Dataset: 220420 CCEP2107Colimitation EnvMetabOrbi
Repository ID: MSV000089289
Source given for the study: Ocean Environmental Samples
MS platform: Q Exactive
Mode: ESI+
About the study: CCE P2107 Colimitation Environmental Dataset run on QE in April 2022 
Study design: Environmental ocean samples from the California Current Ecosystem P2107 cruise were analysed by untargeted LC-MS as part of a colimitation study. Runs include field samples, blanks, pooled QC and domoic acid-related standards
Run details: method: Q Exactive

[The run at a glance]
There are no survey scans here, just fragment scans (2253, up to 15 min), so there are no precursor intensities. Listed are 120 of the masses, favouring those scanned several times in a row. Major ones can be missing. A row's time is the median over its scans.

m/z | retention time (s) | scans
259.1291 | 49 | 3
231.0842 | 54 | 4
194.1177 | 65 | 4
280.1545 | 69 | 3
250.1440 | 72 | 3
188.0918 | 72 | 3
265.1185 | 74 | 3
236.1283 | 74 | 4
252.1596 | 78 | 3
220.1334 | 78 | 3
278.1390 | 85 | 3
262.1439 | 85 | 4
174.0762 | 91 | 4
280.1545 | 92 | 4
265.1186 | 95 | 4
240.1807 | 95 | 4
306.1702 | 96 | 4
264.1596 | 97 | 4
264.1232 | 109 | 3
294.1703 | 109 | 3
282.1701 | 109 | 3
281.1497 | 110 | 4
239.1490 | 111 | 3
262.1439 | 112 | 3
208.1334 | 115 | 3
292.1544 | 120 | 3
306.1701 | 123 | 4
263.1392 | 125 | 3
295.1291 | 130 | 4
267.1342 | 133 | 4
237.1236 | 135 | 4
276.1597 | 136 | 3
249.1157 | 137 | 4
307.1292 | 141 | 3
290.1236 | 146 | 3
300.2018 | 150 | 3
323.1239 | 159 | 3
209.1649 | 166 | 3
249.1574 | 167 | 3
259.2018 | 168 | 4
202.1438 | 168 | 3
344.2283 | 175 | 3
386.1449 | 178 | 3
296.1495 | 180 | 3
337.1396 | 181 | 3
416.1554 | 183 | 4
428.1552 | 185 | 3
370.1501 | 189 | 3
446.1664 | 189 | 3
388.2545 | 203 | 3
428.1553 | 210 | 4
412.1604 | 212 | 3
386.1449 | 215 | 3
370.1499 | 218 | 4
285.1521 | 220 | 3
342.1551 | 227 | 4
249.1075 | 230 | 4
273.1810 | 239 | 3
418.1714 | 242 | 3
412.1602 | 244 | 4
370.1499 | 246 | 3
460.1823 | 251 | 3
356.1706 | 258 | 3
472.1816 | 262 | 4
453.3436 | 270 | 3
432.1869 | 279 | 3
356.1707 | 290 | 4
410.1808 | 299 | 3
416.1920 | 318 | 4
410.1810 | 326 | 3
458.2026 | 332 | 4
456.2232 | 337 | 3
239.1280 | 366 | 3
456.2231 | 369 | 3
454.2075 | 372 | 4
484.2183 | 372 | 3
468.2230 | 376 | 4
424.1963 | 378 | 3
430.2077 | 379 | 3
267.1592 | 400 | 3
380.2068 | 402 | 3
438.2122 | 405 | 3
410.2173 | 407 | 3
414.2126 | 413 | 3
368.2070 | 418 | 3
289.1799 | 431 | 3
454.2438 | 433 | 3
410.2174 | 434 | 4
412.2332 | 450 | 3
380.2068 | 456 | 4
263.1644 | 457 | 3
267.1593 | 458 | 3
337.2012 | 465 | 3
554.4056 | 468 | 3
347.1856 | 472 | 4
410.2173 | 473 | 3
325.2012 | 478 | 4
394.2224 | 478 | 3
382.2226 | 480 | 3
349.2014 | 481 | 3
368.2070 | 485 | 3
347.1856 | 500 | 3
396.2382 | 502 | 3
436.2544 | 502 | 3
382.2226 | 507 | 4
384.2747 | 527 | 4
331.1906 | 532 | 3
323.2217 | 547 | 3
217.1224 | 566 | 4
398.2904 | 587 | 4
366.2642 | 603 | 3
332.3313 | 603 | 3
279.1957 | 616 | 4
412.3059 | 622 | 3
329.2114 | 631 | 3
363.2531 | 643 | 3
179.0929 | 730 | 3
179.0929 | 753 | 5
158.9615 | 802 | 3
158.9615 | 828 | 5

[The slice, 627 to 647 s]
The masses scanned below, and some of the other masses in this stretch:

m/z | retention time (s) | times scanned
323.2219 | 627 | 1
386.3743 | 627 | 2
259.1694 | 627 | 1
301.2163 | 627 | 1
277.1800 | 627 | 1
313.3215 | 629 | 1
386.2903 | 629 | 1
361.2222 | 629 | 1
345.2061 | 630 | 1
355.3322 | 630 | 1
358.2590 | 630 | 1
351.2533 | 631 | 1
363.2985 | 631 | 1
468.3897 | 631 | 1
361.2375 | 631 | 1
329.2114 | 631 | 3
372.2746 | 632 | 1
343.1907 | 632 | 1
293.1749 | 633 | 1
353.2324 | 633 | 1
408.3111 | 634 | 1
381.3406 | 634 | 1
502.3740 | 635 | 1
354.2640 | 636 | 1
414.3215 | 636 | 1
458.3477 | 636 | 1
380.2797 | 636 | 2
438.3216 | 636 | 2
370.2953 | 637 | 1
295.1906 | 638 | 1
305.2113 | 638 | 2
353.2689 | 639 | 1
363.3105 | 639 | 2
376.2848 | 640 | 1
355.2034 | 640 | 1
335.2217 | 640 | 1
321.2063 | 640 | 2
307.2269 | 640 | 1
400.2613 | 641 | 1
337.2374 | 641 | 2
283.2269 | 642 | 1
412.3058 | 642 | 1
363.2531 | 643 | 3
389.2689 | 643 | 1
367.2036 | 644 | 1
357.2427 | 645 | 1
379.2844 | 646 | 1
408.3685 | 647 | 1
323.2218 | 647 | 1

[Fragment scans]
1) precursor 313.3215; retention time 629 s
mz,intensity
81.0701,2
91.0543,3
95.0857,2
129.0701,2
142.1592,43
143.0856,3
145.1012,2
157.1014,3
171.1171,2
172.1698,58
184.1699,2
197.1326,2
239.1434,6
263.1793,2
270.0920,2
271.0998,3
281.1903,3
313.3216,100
Likely formula C19H40N2O ([M+H]+, ion C19H41N2O+). Estimated probability 0.94.
Assigned peaks: 91.0543 = C7H7+ | 142.1592 = C9H20N+ | 172.1698 = C10H22NO+ | 313.3216 = C19H41N2O+ precursor

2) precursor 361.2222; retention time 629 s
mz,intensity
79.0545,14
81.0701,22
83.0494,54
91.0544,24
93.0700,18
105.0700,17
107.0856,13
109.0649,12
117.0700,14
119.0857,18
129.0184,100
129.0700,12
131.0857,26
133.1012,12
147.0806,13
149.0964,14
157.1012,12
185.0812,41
[M+H]+ of C18H32O7; a weak lead is Tributyl citrate, CCCCOC(=O)CC(O)(CC(=O)OCCCC)C(=O)OCCCC or something close to it. Estimated probability 0.67.
Assigned peaks: 79.0545 = C6H7+ | 81.0701 = C6H9+ | 83.0494 = C5H7O+ | 91.0544 = C7H7+ | 93.0700 = C7H9+ | 105.0700 = C8H9+ | 107.0856 = C8H11+ | 109.0649 = C7H9O+ | 117.0700 = C9H9+ | 119.0857 = C9H11+ | 129.0184 = C5H5O4+ | 129.0700 = C10H9+ | 131.0857 = C10H11+ | 147.0806 = C10H11O+ | 149.0964 = C10H13O+ | 157.1012 = C12H13+ | 185.0812 = C9H13O4+

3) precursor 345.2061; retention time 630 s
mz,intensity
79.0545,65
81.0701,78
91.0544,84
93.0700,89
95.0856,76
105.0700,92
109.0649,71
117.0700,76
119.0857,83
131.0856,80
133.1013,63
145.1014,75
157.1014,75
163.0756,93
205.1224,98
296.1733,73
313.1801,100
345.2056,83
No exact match. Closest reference: 4-Androsten-11beta-ol-3,17-dione, CC12CC(O)C3C(CCC4=CC(=O)CCC43C)C1CCC2=O ([M+H]+ 303.1955), shifted by +42.0106 (+C2H2O). (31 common, 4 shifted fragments) Formula C21H28O4, [M+H]+. Treat the relationship as a lead only.
Assigned peaks: 79.0545 = C6H7+ | 81.0701 = C6H9+ | 91.0544 = C7H7+ | 93.0700 = C7H9+ | 95.0856 = C7H11+ | 105.0700 = C8H9+ | 109.0649 = C7H9O+ | 117.0700 = C9H9+ | 119.0857 = C9H11+ | 131.0856 = C10H11+ | 157.1014 = C12H13+ | 163.0756 = C10H11O2+ | 205.1224 = C13H17O2+ | 345.2056 = C21H29O4+ precursor

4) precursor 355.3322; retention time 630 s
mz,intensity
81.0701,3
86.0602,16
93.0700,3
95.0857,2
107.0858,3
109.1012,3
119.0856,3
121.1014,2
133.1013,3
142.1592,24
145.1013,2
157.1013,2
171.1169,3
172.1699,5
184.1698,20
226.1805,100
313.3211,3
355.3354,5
Likely formula C21H42N2O2 ([M+H]+, ion C21H43N2O2+). Estimated probability 0.89. Class: Carboxylic acids and derivatives.
Assigned peaks: 86.0602 = C4H8NO+ | 142.1592 = C9H20N+ | 172.1699 = C10H22NO+ | 184.1698 = C11H22NO+ | 226.1805 = C13H24NO2+ | 355.3354 = C21H43N2O2+ precursor

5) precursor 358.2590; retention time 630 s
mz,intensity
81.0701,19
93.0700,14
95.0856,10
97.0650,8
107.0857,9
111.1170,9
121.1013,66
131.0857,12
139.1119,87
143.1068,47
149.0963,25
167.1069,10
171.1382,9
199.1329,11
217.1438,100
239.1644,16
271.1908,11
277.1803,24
The ion is C19H36NO5+. Estimated probability 0.91.
Assigned peaks: 81.0701 = C6H9+ | 93.0700 = C7H9+ | 95.0856 = C7H11+ | 97.0650 = C6H9O+ | 107.0857 = C8H11+ | 111.1170 = C8H15+ | 121.1013 = C9H13+ | 131.0857 = C10H11+ | 139.1119 = C9H15O+ | 143.1068 = C8H15O2+ | 149.0963 = C10H13O+ | 167.1069 = C10H15O2+ | 171.1382 = C10H19O2+ | 199.1329 = C11H19O3+ | 217.1438 = C11H21O4+ | 239.1644 = C14H23O3+ | 271.1908 = C15H27O4+ | 277.1803 = C17H25O3+

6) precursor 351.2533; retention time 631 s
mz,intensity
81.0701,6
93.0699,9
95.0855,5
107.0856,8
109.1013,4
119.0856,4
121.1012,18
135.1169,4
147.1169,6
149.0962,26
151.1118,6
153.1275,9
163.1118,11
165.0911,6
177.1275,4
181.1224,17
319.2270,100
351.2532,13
Likely formula C21H34O4 ([M+H]+, ion C21H35O4+). Estimated probability 0.75.
Assigned peaks: 81.0701 = C6H9+ | 93.0699 = C7H9+ | 95.0855 = C7H11+ | 107.0856 = C8H11+ | 109.1013 = C8H13+ | 119.0856 = C9H11+ | 121.1012 = C9H13+ | 135.1169 = C10H15+ | 147.1169 = C11H15+ | 149.0962 = C10H13O+ | 151.1118 = C10H15O+ | 153.1275 = C10H17O+ | 163.1118 = C11H15O+ | 165.0911 = C10H13O2+ | 177.1275 = C12H17O+ | 181.1224 = C11H17O2+ | 319.2270 = C20H31O3+ | 351.2532 = C21H35O4+ precursor

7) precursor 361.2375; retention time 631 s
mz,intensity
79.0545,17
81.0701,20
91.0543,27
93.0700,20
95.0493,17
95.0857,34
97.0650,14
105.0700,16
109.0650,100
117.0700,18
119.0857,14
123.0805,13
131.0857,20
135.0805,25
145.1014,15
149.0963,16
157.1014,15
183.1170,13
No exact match. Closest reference: Hydrocortisone, CC12CCC(=O)C=C1CCC1C2C(O)CC2(C)C1CCC2(O)C(=O)CO ([M+H]+ 363.2166), shifted by -1.9793 (+CH2 -O). (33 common, 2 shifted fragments) Ion C22H33O4+, neutral C22H32O4. The link is tentative.
Assigned peaks: 79.0545 = C6H7+ | 81.0701 = C6H9+ | 91.0543 = C7H7+ | 93.0700 = C7H9+ | 95.0493 = C6H7O+ | 95.0857 = C7H11+ | 97.0650 = C6H9O+ | 105.0700 = C8H9+ | 109.0650 = C7H9O+ | 117.0700 = C9H9+ | 119.0857 = C9H11+ | 123.0805 = C8H11O+ | 131.0857 = C10H11+ | 135.0805 = C9H11O+ | 157.1014 = C12H13+ | 183.1170 = C14H15+

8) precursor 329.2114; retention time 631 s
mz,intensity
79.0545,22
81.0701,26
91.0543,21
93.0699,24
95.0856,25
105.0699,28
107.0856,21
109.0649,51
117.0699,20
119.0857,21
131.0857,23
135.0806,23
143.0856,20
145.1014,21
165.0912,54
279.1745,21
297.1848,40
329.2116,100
Level 3: related to the [M+H]+ ion of Gestoden, C#CC1(O)C=CC2C3CC=C4CC(=O)CCC4C3CCC21CC, with +H2O (+18.0106 Da). 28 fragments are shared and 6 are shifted. Ion formula C21H29O3+. The formula is firmer than the structure.
Assigned peaks: 79.0545 = C6H7+ | 81.0701 = C6H9+ | 91.0543 = C7H7+ | 93.0699 = C7H9+ | 95.0856 = C7H11+ | 105.0699 = C8H9+ | 107.0856 = C8H11+ | 109.0649 = C7H9O+ | 117.0699 = C9H9+ | 119.0857 = C9H11+ | 131.0857 = C10H11+ | 135.0806 = C9H11O+ | 143.0856 = C11H11+ | 165.0912 = C10H13O2+ | 329.2116 = C21H29O3+ precursor

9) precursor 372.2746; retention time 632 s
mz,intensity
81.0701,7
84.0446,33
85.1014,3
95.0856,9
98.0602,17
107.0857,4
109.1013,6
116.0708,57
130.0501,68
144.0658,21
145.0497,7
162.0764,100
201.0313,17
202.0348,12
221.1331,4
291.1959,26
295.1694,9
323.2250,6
Likely formula C20H37NO5 ([M+H]+, ion C20H38NO5+). Estimated probability 1.00.
Assigned peaks: 81.0701 = C6H9+ | 84.0446 = C4H6NO+ | 95.0856 = C7H11+ | 98.0602 = C5H8NO+ | 109.1013 = C8H13+ | 116.0708 = C5H10NO2+ | 130.0501 = C5H8NO3+ | 144.0658 = C6H10NO3+ | 145.0497 = C6H9O4+ | 162.0764 = C6H12NO4+ | 291.1959 = C18H27O3+

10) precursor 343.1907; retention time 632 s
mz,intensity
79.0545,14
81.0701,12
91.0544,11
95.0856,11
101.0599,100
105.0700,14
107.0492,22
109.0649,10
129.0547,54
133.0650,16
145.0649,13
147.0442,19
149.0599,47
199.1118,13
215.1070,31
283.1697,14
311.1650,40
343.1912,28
The ion is C21H27O4+. Estimated probability 0.99.
Assigned peaks: 79.0545 = C6H7+ | 81.0701 = C6H9+ | 91.0544 = C7H7+ | 95.0856 = C7H11+ | 101.0599 = C5H9O2+ | 105.0700 = C8H9+ | 107.0492 = C7H7O+ | 109.0649 = C7H9O+ | 129.0547 = C6H9O3+ | 133.0650 = C9H9O+ | 145.0649 = C10H9O+ | 147.0442 = C9H7O2+ | 149.0599 = C9H9O2+ | 199.1118 = C14H15O+ | 215.1070 = C14H15O2+ | 283.1697 = C19H23O2+ | 311.1650 = C20H23O3+ | 343.1912 = C21H27O4+ precursor

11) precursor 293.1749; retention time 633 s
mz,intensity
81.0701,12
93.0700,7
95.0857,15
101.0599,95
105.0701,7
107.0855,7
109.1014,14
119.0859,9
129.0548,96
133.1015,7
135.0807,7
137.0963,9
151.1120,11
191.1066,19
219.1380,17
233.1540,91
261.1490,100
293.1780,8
Likely formula C17H24O4 ([M+H]+, ion C17H25O4+). Estimated probability 0.97.
Structure candidates for C17H24O4 [M+H]+, most likely first: COC(=O)CCCC(=O)c1cc(C(C)C)c(OC)cc1C: 11% | methyl 5-(4-ethoxy-2,3,6-trimethylphenyl)-5-oxopentanoate, CCOc1cc(C)c(C(=O)CCCC(=O)OC)c(C)c1C: 6% | something else: 83%
Assigned peaks: 81.0701 = C6H9+ | 93.0700 = C7H9+ | 95.0857 = C7H11+ | 101.0599 = C5H9O2+ | 105.0701 = C8H9+ | 107.0855 = C8H11+ | 109.1014 = C8H13+ | 119.0859 = C9H11+ | 129.0548 = C6H9O3+ | 135.0807 = C9H11O+ | 137.0963 = C9H13O+ | 151.1120 = C10H15O+ | 191.1066 = C12H15O2+ | 219.1380 = C14H19O2+ | 233.1540 = C15H21O2+ | 261.1490 = C16H21O3+ | 293.1780 = C17H25O4+ precursor

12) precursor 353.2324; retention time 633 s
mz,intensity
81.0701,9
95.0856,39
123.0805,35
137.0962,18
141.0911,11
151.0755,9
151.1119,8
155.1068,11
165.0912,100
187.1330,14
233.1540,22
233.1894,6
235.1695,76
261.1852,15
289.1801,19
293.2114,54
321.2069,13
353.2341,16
The ion is C20H33O5+. Estimated probability 1.00.
Assigned peaks: 81.0701 = C6H9+ | 95.0856 = C7H11+ | 123.0805 = C8H11O+ | 137.0962 = C9H13O+ | 141.0911 = C8H13O2+ | 151.0755 = C9H11O2+ | 151.1119 = C10H15O+ | 155.1068 = C9H15O2+ | 165.0912 = C10H13O2+ | 187.1330 = C10H19O3+ | 233.1540 = C15H21O2+ | 233.1894 = C16H25O+ | 235.1695 = C15H23O2+ | 261.1852 = C17H25O2+ | 289.1801 = C18H25O3+ | 293.2114 = C18H29O3+ | 321.2069 = C19H29O4+ | 353.2341 = C20H33O5+ precursor

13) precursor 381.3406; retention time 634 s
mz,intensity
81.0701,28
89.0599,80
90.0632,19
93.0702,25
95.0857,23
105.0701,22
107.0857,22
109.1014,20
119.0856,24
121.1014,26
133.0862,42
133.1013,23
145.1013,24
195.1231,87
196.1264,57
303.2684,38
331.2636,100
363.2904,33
The ion is C20H46NO5+. Estimated probability 0.97. Class: Organooxygen compounds. The selected precursor is its M+1 isotope peak.

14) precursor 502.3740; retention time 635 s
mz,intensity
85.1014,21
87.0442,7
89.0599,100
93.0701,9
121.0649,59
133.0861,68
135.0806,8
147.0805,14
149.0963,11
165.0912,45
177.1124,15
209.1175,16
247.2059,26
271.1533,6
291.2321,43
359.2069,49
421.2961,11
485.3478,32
Likely formula C27H48O7 ([M+NH4]+, ion C27H52NO7+). Estimated probability 0.99. Class: Benzene and substituted derivatives.
Structure candidates for C27H48O7 [M+NH4]+, most likely first: CCCCCCC(C)(C)c1ccc(OCCOCCOCCOCCOCCOCCO)cc1: 21% | CCCCCCCCCc1ccc(OCCOCCOCCOCCOCCOCCO)cc1: 14% | something else: 65%
Assigned peaks: 85.1014 = C6H13+ | 87.0442 = C4H7O2+ | 93.0701 = C7H9+ | 121.0649 = C8H9O+ | 135.0806 = C9H11O+ | 147.0805 = C10H11O+ | 149.0963 = C10H13O+ | 165.0912 = C10H13O2+ | 209.1175 = C12H17O3+ | 247.2059 = C17H27O+ | 271.1533 = C14H23O5+ | 359.2069 = C18H31O7+ | 421.2961 = C25H41O5+ | 485.3478 = C27H49O7+

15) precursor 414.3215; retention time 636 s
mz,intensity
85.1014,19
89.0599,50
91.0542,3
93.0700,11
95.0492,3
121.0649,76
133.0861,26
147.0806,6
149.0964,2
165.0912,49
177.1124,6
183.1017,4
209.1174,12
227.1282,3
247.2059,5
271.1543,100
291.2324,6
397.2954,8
Likely formula C23H40O5 ([M+NH4]+, ion C23H44NO5+). Estimated probability 1.00.
Assigned peaks: 85.1014 = C6H13+ | 93.0700 = C7H9+ | 121.0649 = C8H9O+ | 147.0806 = C10H11O+ | 165.0912 = C10H13O2+ | 209.1174 = C12H17O3+ | 271.1543 = C14H23O5+ | 397.2954 = C23H41O5+

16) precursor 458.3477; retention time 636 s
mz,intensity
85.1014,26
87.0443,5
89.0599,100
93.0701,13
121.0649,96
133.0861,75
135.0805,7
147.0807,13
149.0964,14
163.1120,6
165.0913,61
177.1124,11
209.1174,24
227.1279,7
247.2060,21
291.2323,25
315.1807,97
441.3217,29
Likely formula C25H44O6 ([M+NH4]+, ion C25H48NO6+). Estimated probability 1.00.
Structure candidates for C25H44O6 [M+NH4]+, most likely first: CCCCCCC(C)(C)c1ccc(OCCOCCOCCOCCOCCO)cc1: 28% | CCCCCCCCCc1ccc(OCCOCCOCCOCCOCCO)cc1: 14% | something else: 58%
Assigned peaks: 85.1014 = C6H13+ | 87.0443 = C4H7O2+ | 93.0701 = C7H9+ | 121.0649 = C8H9O+ | 135.0805 = C9H11O+ | 147.0807 = C10H11O+ | 149.0964 = C10H13O+ | 163.1120 = C11H15O+ | 165.0913 = C10H13O2+ | 209.1174 = C12H17O3+ | 227.1279 = C12H19O4+ | 247.2060 = C17H27O+ | 315.1807 = C16H27O6+ | 441.3217 = C25H45O6+

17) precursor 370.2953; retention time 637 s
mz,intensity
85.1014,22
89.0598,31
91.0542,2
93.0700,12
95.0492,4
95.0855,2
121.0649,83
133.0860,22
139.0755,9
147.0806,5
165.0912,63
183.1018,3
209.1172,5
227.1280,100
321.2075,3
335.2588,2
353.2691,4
Likely formula C21H36O4 ([M+NH4]+, ion C21H40NO4+). Estimated probability 0.99.
Structure candidates for C21H36O4 [M+NH4]+, most likely first: CCCCCCC(C)(C)c1ccc(OCCOCCOCCO)cc1: 29% | something else: 71%
Assigned peaks: 85.1014 = C6H13+ | 93.0700 = C7H9+ | 95.0492 = C6H7O+ | 121.0649 = C8H9O+ | 139.0755 = C8H11O2+ | 147.0806 = C10H11O+ | 165.0912 = C10H13O2+ | 227.1280 = C12H19O4+

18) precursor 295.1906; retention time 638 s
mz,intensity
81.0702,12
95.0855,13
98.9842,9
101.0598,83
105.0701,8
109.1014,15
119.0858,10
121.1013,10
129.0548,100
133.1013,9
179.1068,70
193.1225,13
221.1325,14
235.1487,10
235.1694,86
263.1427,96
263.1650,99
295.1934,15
Likely formula C17H26O4 ([M+H]+, ion C17H27O4+). Estimated probability 0.92.
Assigned peaks: 81.0702 = C6H9+ | 95.0855 = C7H11+ | 101.0598 = C5H9O2+ | 105.0701 = C8H9+ | 109.1014 = C8H13+ | 119.0858 = C9H11+ | 121.1013 = C9H13+ | 129.0548 = C6H9O3+ | 179.1068 = C11H15O2+ | 193.1225 = C12H17O2+ | 235.1694 = C15H23O2+ | 263.1650 = C16H23O3+ | 295.1934 = C17H27O4+ precursor

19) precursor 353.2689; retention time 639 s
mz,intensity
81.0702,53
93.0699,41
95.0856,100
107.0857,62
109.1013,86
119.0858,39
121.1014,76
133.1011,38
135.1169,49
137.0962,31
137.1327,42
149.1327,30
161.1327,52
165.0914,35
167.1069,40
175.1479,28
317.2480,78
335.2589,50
Comes out with scan 17, and the two masses fit one molecule, C21H36O4, as [M+NH4]+ there and [M+H]+ here. That would make the ion C21H37O4+.
Assigned peaks: 81.0702 = C6H9+ | 93.0699 = C7H9+ | 95.0856 = C7H11+ | 107.0857 = C8H11+ | 109.1013 = C8H13+ | 119.0858 = C9H11+ | 121.1014 = C9H13+ | 135.1169 = C10H15+ | 137.0962 = C9H13O+ | 137.1327 = C10H17+ | 149.1327 = C11H17+ | 161.1327 = C12H17+ | 165.0914 = C10H13O2+ | 167.1069 = C10H15O2+ | 175.1479 = C13H19+ | 317.2480 = C21H33O2+ | 335.2589 = C21H35O3+

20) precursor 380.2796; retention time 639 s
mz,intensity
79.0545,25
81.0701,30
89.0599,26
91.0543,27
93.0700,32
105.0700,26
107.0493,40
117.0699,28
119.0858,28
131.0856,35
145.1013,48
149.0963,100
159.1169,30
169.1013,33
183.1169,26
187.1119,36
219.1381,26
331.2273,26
Likely formula C22H34O4 ([M+NH4]+, ion C22H38NO4+). Estimated probability 0.96.
Assigned peaks: 79.0545 = C6H7+ | 81.0701 = C6H9+ | 91.0543 = C7H7+ | 93.0700 = C7H9+ | 105.0700 = C8H9+ | 107.0493 = C7H7O+ | 117.0699 = C9H9+ | 119.0858 = C9H11+ | 131.0856 = C10H11+ | 149.0963 = C10H13O+ | 159.1169 = C12H15+ | 169.1013 = C13H13+ | 183.1169 = C14H15+ | 187.1119 = C13H15O+ | 219.1381 = C14H19O2+ | 331.2273 = C21H31O3+

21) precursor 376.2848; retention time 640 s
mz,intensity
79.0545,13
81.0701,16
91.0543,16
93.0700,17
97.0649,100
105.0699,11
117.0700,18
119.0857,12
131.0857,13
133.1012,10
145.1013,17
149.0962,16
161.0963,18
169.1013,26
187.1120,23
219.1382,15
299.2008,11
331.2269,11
The ion is C23H38NO3+. Estimated probability 0.99.
Assigned peaks: 79.0545 = C6H7+ | 81.0701 = C6H9+ | 91.0543 = C7H7+ | 93.0700 = C7H9+ | 97.0649 = C6H9O+ | 105.0699 = C8H9+ | 117.0700 = C9H9+ | 119.0857 = C9H11+ | 131.0857 = C10H11+ | 149.0962 = C10H13O+ | 161.0963 = C11H13O+ | 169.1013 = C13H13+ | 187.1120 = C13H15O+ | 219.1382 = C14H19O2+ | 299.2008 = C20H27O2+ | 331.2269 = C21H31O3+

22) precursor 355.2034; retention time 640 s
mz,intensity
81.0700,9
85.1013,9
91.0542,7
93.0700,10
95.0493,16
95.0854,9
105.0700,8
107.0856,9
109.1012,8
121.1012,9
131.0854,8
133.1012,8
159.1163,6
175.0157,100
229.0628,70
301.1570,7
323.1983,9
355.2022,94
Likely formula C19H31O4P ([M+H]+, ion C19H32O4P+). Estimated probability 0.88.
Assigned peaks: 81.0700 = C6H9+ | 85.1013 = C6H13+ | 91.0542 = C7H7+ | 93.0700 = C7H9+ | 95.0493 = C6H7O+ | 95.0854 = C7H11+ | 105.0700 = C8H9+ | 107.0856 = C8H11+ | 109.1012 = C8H13+ | 121.1012 = C9H13+ | 131.0854 = C10H11+ | 159.1163 = C12H15+ | 175.0157 = C6H8O4P+ | 229.0628 = C10H14O4P+ | 301.1570 = C15H26O4P+ | 355.2022 = C19H32O4P+ precursor

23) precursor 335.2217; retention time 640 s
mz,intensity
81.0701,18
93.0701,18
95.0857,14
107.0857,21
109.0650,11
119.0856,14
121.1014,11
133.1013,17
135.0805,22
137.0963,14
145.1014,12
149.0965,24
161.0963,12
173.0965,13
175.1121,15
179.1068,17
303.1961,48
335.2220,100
The ion is C20H31O4+. Estimated probability 1.00.
Assigned peaks: 81.0701 = C6H9+ | 93.0701 = C7H9+ | 95.0857 = C7H11+ | 107.0857 = C8H11+ | 109.0650 = C7H9O+ | 119.0856 = C9H11+ | 121.1014 = C9H13+ | 135.0805 = C9H11O+ | 137.0963 = C9H13O+ | 149.0965 = C10H13O+ | 161.0963 = C11H13O+ | 173.0965 = C12H13O+ | 175.1121 = C12H15O+ | 179.1068 = C11H15O2+ | 303.1961 = C19H27O3+ | 335.2220 = C20H31O4+ precursor

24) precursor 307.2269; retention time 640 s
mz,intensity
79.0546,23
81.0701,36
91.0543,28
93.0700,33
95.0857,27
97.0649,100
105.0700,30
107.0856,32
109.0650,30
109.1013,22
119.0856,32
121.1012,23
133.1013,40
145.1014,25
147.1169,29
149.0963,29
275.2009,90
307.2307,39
The ion is C19H31O3+. Estimated probability 1.00.
Assigned peaks: 79.0546 = C6H7+ | 81.0701 = C6H9+ | 91.0543 = C7H7+ | 93.0700 = C7H9+ | 95.0857 = C7H11+ | 97.0649 = C6H9O+ | 105.0700 = C8H9+ | 107.0856 = C8H11+ | 109.0650 = C7H9O+ | 109.1013 = C8H13+ | 119.0856 = C9H11+ | 121.1012 = C9H13+ | 147.1169 = C11H15+ | 149.0963 = C10H13O+ | 275.2009 = C18H27O2+ | 307.2307 = C19H31O3+ precursor

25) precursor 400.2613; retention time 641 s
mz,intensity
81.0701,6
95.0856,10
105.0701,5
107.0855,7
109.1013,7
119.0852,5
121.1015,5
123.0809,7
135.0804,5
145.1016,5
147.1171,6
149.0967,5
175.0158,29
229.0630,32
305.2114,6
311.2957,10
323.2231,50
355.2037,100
Tentatively CCOP(=O)(OCC)C(c1cc(C(C)(C)C)c(O)c(C(C)(C)C)c1)N(C)C (C21H38NO4P, [M+H]+). Estimated probability 0.51.
Structure candidates for C21H38NO4P [M+H]+, most likely first: CCOP(=O)(OCC)C(c1cc(C(C)(C)C)c(O)c(C(C)(C)C)c1)N(C)C: 51% | something else: 49%
Assigned peaks: 81.0701 = C6H9+ | 95.0856 = C7H11+ | 105.0701 = C8H9+ | 107.0855 = C8H11+ | 109.1013 = C8H13+ | 119.0852 = C9H11+ | 121.1015 = C9H13+ | 123.0809 = C8H11O+ | 135.0804 = C9H11O+ | 147.1171 = C11H15+ | 149.0967 = C10H13O+ | 175.0158 = C6H8O4P+ | 229.0630 = C10H14O4P+ | 355.2037 = C19H32O4P+

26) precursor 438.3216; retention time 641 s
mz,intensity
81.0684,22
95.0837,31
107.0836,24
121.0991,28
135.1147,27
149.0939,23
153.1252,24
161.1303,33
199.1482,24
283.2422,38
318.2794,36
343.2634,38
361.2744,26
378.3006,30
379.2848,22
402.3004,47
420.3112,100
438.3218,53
Best ion formula, uncertain: C25H44NO5+. This scan alone may not settle the call.

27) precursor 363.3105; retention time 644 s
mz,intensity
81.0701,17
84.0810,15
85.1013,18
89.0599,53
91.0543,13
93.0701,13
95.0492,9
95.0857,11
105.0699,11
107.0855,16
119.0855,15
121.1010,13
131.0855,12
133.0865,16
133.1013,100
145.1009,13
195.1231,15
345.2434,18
Fragments with one fitting formula: 131.0855 C10H11+, 121.1010 C9H13+, 119.0855 C9H11+, 107.0855 C8H11+, 105.0699 C8H9+, 95.0857 C7H11+, 95.0492 C6H7O+, 93.0701 C7H9+, 91.0543 C7H7+, 89.0599 C4H9O2+, 85.1013 C6H13+, 84.0810 C5H10N+, 81.0701 C6H9+. Often a marker: 89.0599 (polyethylene glycol unit); isomers are possible.

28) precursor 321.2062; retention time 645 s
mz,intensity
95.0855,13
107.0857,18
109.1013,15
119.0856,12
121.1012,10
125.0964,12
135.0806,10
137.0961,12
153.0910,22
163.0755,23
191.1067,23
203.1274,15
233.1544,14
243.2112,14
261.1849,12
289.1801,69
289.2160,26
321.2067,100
The ion is C19H29O4+. Estimated probability 1.00.
Assigned peaks: 95.0855 = C7H11+ | 107.0857 = C8H11+ | 109.1013 = C8H13+ | 119.0856 = C9H11+ | 121.1012 = C9H13+ | 125.0964 = C8H13O+ | 135.0806 = C9H11O+ | 137.0961 = C9H13O+ | 153.0910 = C9H13O2+ | 163.0755 = C10H11O2+ | 191.1067 = C12H15O2+ | 203.1274 = C10H19O4+ | 233.1544 = C15H21O2+ | 243.2112 = C18H27+ | 261.1849 = C17H25O2+ | 289.1801 = C18H25O3+ | 321.2067 = C19H29O4+ precursor

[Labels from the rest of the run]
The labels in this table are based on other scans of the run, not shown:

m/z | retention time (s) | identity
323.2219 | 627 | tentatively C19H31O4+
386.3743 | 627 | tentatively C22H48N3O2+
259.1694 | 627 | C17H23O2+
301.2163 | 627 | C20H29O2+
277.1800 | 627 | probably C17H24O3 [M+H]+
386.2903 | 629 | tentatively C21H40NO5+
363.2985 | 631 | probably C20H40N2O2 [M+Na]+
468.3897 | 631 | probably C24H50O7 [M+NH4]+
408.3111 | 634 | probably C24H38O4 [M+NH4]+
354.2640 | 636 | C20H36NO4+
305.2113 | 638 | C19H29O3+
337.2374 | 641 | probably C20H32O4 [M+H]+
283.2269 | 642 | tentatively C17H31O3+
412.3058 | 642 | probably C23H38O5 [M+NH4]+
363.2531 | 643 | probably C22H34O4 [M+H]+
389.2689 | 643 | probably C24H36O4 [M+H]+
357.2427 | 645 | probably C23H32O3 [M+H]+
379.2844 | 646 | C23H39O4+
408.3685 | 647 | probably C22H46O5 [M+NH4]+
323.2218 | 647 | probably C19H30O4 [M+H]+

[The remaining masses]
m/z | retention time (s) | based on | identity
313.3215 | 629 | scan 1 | probably C19H40N2O [M+H]+
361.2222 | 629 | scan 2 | tentatively Tributyl citrate or an isomer, C18H32O7 [M+H]+, usually a lab contaminant
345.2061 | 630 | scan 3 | probably C21H28O4 [M+H]+
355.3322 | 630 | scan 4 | probably C21H42N2O2 [M+H]+
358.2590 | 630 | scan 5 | C19H36NO5+
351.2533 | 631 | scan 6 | probably C21H34O4 [M+H]+
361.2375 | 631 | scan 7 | probably C22H32O4 [M+H]+
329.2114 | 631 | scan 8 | C21H29O3+
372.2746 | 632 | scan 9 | probably C20H37NO5 [M+H]+
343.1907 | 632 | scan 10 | C21H27O4+
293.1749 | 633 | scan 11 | probably C17H24O4 [M+H]+
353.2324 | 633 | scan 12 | C20H33O5+
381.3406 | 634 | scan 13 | perhaps an isotope peak of C20H46NO5+
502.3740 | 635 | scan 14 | probably C27H48O7 [M+NH4]+
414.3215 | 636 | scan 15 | probably C23H40O5 [M+NH4]+
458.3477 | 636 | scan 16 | probably C25H44O6 [M+NH4]+
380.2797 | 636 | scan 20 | probably C22H34O4 [M+NH4]+
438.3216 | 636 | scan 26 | tentatively C25H44NO5+
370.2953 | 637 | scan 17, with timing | probably [M+NH4]+ of the molecule that gives 353.2689 (C21H36O4)
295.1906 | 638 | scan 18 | probably C17H26O4 [M+H]+
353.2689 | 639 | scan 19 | probably C21H36O4 [M+H]+
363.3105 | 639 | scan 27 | unassigned
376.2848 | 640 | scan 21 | C23H38NO3+
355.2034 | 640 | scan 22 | probably C19H31O4P [M+H]+
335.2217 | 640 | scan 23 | C20H31O4+
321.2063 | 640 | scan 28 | C19H29O4+
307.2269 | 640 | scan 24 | C19H31O3+
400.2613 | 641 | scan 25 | tentatively CCOP(=O)(OCC)C(c1cc(C(C)(C)C)c(O)c(C(C)(C)C)c1)N(C)C, C21H38NO4P [M+H]+
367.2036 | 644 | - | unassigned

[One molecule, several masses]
- At 639 s, 2 masses probably come from one molecule, C21H36O4: 353.2689 [M+H]+ and 370.2953 [M+NH4]+.